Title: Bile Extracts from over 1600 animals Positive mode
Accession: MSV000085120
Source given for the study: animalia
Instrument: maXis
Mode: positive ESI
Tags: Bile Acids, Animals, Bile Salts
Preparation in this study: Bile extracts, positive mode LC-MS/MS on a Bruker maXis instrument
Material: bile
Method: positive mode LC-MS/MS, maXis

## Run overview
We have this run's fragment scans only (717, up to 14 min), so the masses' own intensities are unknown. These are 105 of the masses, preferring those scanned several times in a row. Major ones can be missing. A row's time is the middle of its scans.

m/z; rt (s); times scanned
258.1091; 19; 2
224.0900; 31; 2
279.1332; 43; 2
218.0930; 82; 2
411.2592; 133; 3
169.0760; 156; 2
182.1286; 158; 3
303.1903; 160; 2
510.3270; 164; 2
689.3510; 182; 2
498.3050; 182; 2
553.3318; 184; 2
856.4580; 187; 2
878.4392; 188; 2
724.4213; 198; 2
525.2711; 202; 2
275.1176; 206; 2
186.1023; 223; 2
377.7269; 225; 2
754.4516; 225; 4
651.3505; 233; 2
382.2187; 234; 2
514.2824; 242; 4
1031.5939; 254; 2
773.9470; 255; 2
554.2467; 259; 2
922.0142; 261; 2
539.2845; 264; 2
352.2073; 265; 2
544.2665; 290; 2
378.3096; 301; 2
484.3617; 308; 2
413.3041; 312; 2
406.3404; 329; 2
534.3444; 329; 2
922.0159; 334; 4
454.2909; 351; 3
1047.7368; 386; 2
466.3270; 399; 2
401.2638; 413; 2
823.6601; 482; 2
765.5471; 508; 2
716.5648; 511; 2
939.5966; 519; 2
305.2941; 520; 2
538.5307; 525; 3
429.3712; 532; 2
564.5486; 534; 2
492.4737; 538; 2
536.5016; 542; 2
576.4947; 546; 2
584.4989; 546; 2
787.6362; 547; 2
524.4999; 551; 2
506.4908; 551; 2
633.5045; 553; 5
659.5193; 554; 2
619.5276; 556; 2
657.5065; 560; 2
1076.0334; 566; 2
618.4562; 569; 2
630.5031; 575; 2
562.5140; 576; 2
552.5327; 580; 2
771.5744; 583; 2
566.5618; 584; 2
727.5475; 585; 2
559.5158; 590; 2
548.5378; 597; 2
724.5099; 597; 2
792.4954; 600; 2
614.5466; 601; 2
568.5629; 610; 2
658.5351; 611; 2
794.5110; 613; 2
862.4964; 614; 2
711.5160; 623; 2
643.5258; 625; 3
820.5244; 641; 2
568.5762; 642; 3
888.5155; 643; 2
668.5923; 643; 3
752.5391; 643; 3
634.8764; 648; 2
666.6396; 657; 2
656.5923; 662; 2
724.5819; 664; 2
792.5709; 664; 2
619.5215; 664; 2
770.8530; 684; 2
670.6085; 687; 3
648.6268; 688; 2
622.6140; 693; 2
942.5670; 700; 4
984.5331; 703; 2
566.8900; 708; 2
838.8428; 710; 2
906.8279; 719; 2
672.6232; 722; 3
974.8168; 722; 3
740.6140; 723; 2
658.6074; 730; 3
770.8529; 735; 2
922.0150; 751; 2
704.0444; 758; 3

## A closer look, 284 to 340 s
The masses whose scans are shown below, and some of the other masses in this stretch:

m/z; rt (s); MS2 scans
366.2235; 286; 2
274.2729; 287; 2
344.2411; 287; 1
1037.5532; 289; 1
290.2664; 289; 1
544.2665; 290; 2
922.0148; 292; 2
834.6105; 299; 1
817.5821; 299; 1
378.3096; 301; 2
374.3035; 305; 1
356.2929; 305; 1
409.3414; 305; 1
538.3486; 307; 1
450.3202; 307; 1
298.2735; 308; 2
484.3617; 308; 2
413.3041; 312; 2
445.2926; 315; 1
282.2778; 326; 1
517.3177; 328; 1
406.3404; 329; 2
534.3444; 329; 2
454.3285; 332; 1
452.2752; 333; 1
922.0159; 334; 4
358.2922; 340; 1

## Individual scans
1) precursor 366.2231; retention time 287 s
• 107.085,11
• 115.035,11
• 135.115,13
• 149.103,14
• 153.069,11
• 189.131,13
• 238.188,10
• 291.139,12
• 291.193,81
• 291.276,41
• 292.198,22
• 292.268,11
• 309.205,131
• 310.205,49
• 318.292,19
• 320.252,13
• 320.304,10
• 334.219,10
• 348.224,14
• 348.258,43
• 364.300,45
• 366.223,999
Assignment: Best ion formula, uncertain: C18H33NNaO5+. Another ion of the same compound would help confirm this.

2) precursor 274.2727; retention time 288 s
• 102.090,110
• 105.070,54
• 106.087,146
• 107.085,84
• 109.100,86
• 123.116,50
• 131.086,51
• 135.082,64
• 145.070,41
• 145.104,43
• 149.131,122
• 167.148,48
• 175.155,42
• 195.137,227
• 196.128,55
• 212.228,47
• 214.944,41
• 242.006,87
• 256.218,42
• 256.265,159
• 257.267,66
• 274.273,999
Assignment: Best ion formula, uncertain: C16H36NO2+.

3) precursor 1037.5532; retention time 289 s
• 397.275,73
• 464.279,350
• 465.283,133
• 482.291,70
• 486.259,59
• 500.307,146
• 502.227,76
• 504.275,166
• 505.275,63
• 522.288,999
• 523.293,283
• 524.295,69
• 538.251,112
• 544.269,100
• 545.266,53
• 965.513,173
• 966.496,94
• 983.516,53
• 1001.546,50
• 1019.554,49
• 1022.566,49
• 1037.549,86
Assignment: Best ion formula, uncertain: C52H90KN2O12S2+. Another ion of the same compound would help confirm this. Much of the strong signal is not assigned to this ion.

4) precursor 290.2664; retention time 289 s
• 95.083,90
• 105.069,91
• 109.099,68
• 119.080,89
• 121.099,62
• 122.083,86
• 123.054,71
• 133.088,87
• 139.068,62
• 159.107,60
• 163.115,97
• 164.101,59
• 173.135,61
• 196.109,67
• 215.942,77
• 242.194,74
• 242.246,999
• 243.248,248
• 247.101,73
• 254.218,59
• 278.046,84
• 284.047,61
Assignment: Best ion formula, uncertain: C16H36NO3+. A better scan would help confirm this.
Annotated peaks:
105.069 C8H9+
121.099 C9H13+
242.246 C15H32NO+

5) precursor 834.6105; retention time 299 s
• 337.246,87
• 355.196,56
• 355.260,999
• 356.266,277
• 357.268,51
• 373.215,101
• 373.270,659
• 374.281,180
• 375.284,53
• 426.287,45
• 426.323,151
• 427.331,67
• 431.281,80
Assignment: Ion formula C48H84NO10+; adduct and structure open. Likely class: Steroids and steroid derivatives.
Annotated peaks:
355.196 C15H31O9+
355.260 C24H35O2+
373.215 C26H29O2+
373.270 C24H37O3+
374.281 C27H36N+
426.287 C23H40NO6+
426.323 C24H44NO5+
427.331 C32H43+

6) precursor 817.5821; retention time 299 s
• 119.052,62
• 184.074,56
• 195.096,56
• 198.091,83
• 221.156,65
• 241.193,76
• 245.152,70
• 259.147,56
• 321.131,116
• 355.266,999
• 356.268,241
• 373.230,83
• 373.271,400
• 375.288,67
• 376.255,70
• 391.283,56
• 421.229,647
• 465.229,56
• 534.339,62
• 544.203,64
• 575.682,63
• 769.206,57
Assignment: Best ion formula, uncertain: C48H81O10+.

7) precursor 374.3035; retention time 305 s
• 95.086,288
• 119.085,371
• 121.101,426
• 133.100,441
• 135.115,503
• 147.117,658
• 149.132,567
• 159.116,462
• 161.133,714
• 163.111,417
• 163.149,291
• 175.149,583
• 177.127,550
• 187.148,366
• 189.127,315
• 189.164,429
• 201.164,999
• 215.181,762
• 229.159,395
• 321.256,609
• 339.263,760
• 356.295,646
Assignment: Best ion formula, uncertain: C24H40NO2+.
Annotated peaks:
95.086 C7H11+
119.085 C9H11+
121.101 C9H13+
133.100 C10H13+
135.115 C10H15+
147.117 C11H15+
149.132 C11H17+
159.116 C12H15+
161.133 C12H17+
163.111 C11H15O+
163.149 C12H19+
175.149 C13H19+
177.127 C12H17O+
187.148 C14H19+
189.127 C13H17O+
189.164 C14H21+
201.164 C15H21+
229.159 C16H21O+
321.256 C24H33+
339.263 C24H35O+
356.295 C24H38NO+
Structure candidates, most likely first:
CC(CCC(N)=O)C1CCC2C3CC=C4CC(O)CCC4(C)C3CCC12C as [M+H]+: 0.18
CC(CCC(N)=O)C1CCC2C3C(O)CC4CC(O)CCC4(C)C3CCC12C as [M+H-H2O]+: 0.05
CC(CCC(N)=O)C1CCC2C3CC(O)C4CC(O)CCC4(C)C3CCC12C as [M+H-H2O]+ (in silico): 0.04
not listed: 0.73

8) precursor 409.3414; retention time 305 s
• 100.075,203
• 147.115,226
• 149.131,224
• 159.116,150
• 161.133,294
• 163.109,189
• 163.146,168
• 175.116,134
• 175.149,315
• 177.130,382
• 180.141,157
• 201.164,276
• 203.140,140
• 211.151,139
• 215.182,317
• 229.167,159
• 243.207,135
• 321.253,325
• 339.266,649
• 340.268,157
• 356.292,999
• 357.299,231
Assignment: Tentatively CC(CCC(N)=O)C1CCC2C3C(O)CC4CC(O)CCC4(C)C3CCC12C or a related isomer (C24H41NO3, [M+NH4]+). Likely class: Steroids and steroid derivatives.
Annotated peaks:
100.075 C5H10NO+
147.115 C11H15+
149.131 C11H17+
159.116 C12H15+
161.133 C12H17+
163.109 C11H15O+
175.149 C13H19+
201.164 C15H21+
203.140 C14H19O+
243.207 C13H27N2O2+
321.253 C19H33N2O2+
339.266 C19H35N2O3+
356.292 C24H38NO+
Structure candidates for C24H41NO3 [M+NH4]+, most likely first:
CC(CCC(N)=O)C1CCC2C3C(O)CC4CC(O)CCC4(C)C3CCC12C: 0.41
CC(CCC(N)=O)C1CCC2C3CC(O)C4CC(O)CCC4(C)C3CCC12C (in silico): 0.05
CC(CCC(N)=O)C1CCC2C3CCC4CC(O)CCC4(C)C3CC(O)C12C: 0.04
not listed: 0.50

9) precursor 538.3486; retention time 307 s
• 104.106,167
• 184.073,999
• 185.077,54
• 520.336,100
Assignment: Likely formula C26H52NO8P ([M+H]+, ion C26H53NO8P+). Likely class: Glycerophospholipids.
Annotated peaks:
104.106 C5H14NO+
184.073 C5H15NO4P+
520.336 C26H51NO7P+

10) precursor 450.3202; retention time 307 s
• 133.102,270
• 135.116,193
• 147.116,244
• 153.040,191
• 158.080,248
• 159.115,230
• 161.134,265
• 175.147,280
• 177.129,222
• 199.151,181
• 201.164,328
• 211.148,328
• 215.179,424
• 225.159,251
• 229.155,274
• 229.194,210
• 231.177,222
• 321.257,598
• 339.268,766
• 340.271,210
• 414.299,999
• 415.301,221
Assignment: [M+H]+ of C26H43NO5, probably Glycoursodeoxycholic acid, CC(CCC(=O)NCC(=O)O)C1CCC2C3C(O)CC4CC(O)CCC4(C)C3CCC12C. Likely class: Steroids and steroid derivatives.
Annotated peaks:
133.102 C10H13+
135.116 C10H15+
147.116 C11H15+
158.080 C7H12NO3+ (*C(C)CCC(=O)NCC(=O)O)
159.115 C12H15+
175.147 C13H19+
201.164 C15H21+
211.148 C16H19+
215.179 C16H23+
229.155 C16H21O+
229.194 C17H25+
321.257 C24H33+
339.268 C24H35O+
414.299 C26H40NO3+
Structure candidates for C26H43NO5 [M+H]+, most likely first:
Glycoursodeoxycholic acid, CC(CCC(=O)NCC(=O)O)C1CCC2C3C(O)CC4CC(O)CCC4(C)C3CCC12C: 0.81
glycodeoxycholic acid, CC(CCC(=O)NCC(=O)O)C1CCC2C3CCC4CC(O)CCC4(C)C3CC(O)C12C: 0.03
not listed: 0.16

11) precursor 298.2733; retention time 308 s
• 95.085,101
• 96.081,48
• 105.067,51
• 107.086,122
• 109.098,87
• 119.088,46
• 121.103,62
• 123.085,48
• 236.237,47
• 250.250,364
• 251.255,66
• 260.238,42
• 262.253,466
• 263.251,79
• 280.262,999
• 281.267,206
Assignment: Tentatively the lipid SPB 18:2;O2 (C18H35NO2, [M+H]+).
Annotated peaks:
95.085 C7H11+
96.081 C6H10N+
107.086 C8H11+
236.237 C16H30N+
250.250 C17H32N+
262.253 C18H32N+
280.262 C18H34NO+

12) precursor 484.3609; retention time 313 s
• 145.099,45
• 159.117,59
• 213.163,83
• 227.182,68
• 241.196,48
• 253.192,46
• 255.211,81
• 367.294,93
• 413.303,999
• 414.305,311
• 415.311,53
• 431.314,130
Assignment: Likely formula C27H46O6 ([M+NH4]+, ion C27H50NO6+). Likely class: Steroids and steroid derivatives.
Annotated peaks:
145.099 C11H13+
159.117 C12H15+
213.163 C16H21+
241.196 C18H25+
253.192 C19H25+
255.211 C19H27+
413.303 C27H41O3+
431.314 C27H43O4+
Structure candidates for C27H46O6 [M+NH4]+, most likely first:
CC(CCC(O)C(C)C(=O)O)C1CCC2C3C(O)CC4CC(O)CCC4(C)C3CC(O)C12C: 0.13
CC(CCCC(C)(O)C(=O)O)C1CCC2C3C(O)CC4CC(O)CCC4(C)C3CC(O)C12C: 0.11
CC(CCC(O)C(C)C(=O)O)C1C(O)CC2C3C(O)CC4CC(O)CCC4(C)C3CCC21C: 0.03
not listed: 0.73

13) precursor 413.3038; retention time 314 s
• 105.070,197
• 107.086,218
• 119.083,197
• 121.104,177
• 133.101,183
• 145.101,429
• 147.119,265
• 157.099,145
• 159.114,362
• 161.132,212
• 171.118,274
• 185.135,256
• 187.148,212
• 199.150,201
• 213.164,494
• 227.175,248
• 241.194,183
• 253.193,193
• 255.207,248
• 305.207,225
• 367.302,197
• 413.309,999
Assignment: Low-mass fragments fit 161.132 C12H17+, 145.101 C11H13+, 133.101 C10H13+, 107.086 C8H11+, 105.070 C8H9+.

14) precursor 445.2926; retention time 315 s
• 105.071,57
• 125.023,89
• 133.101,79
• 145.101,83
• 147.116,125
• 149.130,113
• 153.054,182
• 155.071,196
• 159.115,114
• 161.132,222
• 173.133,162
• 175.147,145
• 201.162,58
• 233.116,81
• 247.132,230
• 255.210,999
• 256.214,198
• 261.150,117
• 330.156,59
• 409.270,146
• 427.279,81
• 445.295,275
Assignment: Best ion formula, uncertain: C27H41O5+. A better scan would help confirm this.
Annotated peaks:
125.023 C6H5O3+
133.101 C10H13+
145.101 C11H13+
147.116 C11H15+
149.130 C11H17+
153.054 C8H9O3+
155.071 C8H11O3+
159.115 C12H15+
161.132 C12H17+
173.133 C13H17+
175.147 C13H19+
201.162 C15H21+
233.116 C14H17O3+
247.132 C15H19O3+
255.210 C19H27+
409.270 C27H37O3+
427.279 C27H39O4+
445.295 C27H41O5+ precursor

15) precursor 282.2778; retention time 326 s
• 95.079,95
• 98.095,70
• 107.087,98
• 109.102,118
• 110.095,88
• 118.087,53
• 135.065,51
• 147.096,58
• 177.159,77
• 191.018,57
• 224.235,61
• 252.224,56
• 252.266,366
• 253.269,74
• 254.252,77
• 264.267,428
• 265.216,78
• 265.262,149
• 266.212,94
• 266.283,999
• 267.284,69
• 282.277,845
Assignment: Ion formula C18H36NO+; adduct and structure open. A better scan would help confirm this.

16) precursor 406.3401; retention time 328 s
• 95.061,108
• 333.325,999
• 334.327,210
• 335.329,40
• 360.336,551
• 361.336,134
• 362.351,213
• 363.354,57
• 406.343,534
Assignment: Likely formula C24H43N3O2 ([M+H]+, ion C24H44N3O2+). Likely class: Carboxylic acids and derivatives.
Annotated peaks:
95.061 C5H7N2+
333.325 C22H41N2+
360.336 C23H42N3+
362.351 C23H44N3+
406.343 C24H44N3O2+ precursor

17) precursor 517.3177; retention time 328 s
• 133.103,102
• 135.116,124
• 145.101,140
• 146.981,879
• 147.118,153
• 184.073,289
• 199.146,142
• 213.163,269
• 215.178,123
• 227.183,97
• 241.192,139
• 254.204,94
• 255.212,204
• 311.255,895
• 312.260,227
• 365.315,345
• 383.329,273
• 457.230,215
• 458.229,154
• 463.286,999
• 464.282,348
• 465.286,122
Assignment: Likely formula C27H48O7S ([M+H]+, ion C27H49O7S+). Likely class: Steroids and steroid derivatives. A better scan would help confirm this.
Annotated peaks:
133.103 C7H17S+
135.116 C10H15+
145.101 C11H13+
147.118 C8H19S+
199.146 C15H19+
213.163 C16H21+
215.178 C16H23+
227.183 C14H27S+
241.192 C18H25+
311.255 C19H35O3+
383.329 C24H47OS+
463.286 C27H43O4S+

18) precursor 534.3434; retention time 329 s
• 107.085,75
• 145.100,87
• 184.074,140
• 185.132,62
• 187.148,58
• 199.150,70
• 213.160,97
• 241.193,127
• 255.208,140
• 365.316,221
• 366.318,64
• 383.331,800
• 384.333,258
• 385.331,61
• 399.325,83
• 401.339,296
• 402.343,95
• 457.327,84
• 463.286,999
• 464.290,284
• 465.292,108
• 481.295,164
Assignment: Elutes with scan 17, and the two masses fit one molecule, C27H48O7S, as [M+H]+ there and [M+NH4]+ here. So this ion is probably C27H52NO7S+.
Annotated peaks:
107.085 C8H11+
145.100 C11H13+
185.132 C14H17+
187.148 C14H19+
199.150 C12H23S+
241.193 C18H25+
255.208 C19H27+
383.331 C24H47OS+
385.331 C23H45O4+
399.325 C24H47O2S+
401.339 C24H49O2S+
463.286 C27H43O4S+
481.295 C27H45O5S+

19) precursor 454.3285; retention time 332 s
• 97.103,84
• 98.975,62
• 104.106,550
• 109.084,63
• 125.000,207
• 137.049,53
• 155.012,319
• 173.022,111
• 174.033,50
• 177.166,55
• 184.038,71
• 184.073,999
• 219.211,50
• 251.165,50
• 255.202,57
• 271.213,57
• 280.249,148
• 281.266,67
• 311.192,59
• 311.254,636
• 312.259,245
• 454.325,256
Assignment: Best ion formula, uncertain: C22H49NO6P+. Likely class: Glycerophospholipids.
Annotated peaks:
104.106 C5H14NO+
125.000 C2H6O4P+
219.211 C16H27+
311.254 C19H35O3+
454.325 C22H49NO6P+ precursor
Structure candidates for C22H48NO6P [M+H]+, most likely first:
CCCCCCCCOCC(COP(=O)([O-])OCC[N+](C)(C)C)OCCCCCC (in silico): 0.11
not listed: 0.89

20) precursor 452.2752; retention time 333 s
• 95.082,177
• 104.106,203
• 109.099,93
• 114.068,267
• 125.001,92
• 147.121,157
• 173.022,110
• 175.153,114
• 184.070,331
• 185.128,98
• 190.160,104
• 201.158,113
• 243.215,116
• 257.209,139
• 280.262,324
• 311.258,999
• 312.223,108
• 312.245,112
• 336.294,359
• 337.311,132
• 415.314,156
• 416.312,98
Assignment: Ion formula C21H43NO7P+; adduct and structure open. Likely class: Glycerophospholipids.
Annotated peaks:
104.106 C5H14NO+
125.001 C2H6O4P+
190.160 C13H20N+
257.209 C15H29O3+
280.262 C18H34NO+
311.258 C19H35O3+

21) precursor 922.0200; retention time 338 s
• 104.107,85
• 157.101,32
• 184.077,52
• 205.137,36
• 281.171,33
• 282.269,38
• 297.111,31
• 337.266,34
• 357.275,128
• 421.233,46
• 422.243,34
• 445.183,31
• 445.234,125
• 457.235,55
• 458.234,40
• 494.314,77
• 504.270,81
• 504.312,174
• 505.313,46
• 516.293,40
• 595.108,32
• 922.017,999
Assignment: Low-mass fragments fit 157.101 C12H13+, 104.107 C5H14NO+. Often a marker: 104.107 (choline); isomers are possible.

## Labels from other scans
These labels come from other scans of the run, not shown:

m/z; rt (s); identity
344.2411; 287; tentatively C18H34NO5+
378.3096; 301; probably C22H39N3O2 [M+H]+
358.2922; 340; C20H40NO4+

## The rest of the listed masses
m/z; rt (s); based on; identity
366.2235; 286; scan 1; tentatively C18H33NNaO5+
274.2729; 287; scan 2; tentatively C16H36NO2+
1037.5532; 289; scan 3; tentatively C52H90KN2O12S2+ (the spectrum may be mixed)
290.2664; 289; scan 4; tentatively C16H36NO3+
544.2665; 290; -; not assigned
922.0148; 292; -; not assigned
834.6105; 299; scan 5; C48H84NO10+
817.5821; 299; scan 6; tentatively C48H81O10+
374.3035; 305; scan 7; tentatively C24H40NO2+
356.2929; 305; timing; probably [M+H-2H2O]+ of the molecule that gives 409.3414 (C24H41NO3)
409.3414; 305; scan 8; tentatively CC(CCC(N)=O)C1CCC2C3C(O)CC4CC(O)CCC4(C)C3CCC12C or an isomer, C24H41NO3 [M+NH4]+
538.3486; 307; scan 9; probably C26H52NO8P [M+H]+
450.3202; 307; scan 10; likely Glycoursodeoxycholic acid, C26H43NO5 [M+H]+
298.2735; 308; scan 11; tentatively SPB 18:2;O2, C18H35NO2 [M+H]+
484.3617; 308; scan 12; probably C27H46O6 [M+NH4]+
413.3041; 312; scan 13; not assigned
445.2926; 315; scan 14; tentatively C27H41O5+
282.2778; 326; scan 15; probably C18H36NO+
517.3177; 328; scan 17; probably C27H48O7S [M+H]+
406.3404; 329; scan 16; probably C24H43N3O2 [M+H]+
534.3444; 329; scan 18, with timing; probably [M+NH4]+ of the molecule that gives 517.3177 (C27H48O7S)
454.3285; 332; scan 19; tentatively C22H49NO6P+
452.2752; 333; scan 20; C21H43NO7P+
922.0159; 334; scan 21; not assigned

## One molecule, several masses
- At 305 s, 2 masses probably come from one molecule, tentatively CC(CCC(N)=O)C1CCC2C3C(O)CC4CC(O)CCC4(C)C3CCC12C or an isomer (C24H41NO3): 409.3414 [M+NH4]+ and 356.2929 [M+H-2H2O]+.
- At 328 s, 2 masses probably come from one molecule, C27H48O7S: 517.3177 [M+H]+ and 534.3444 [M+NH4]+.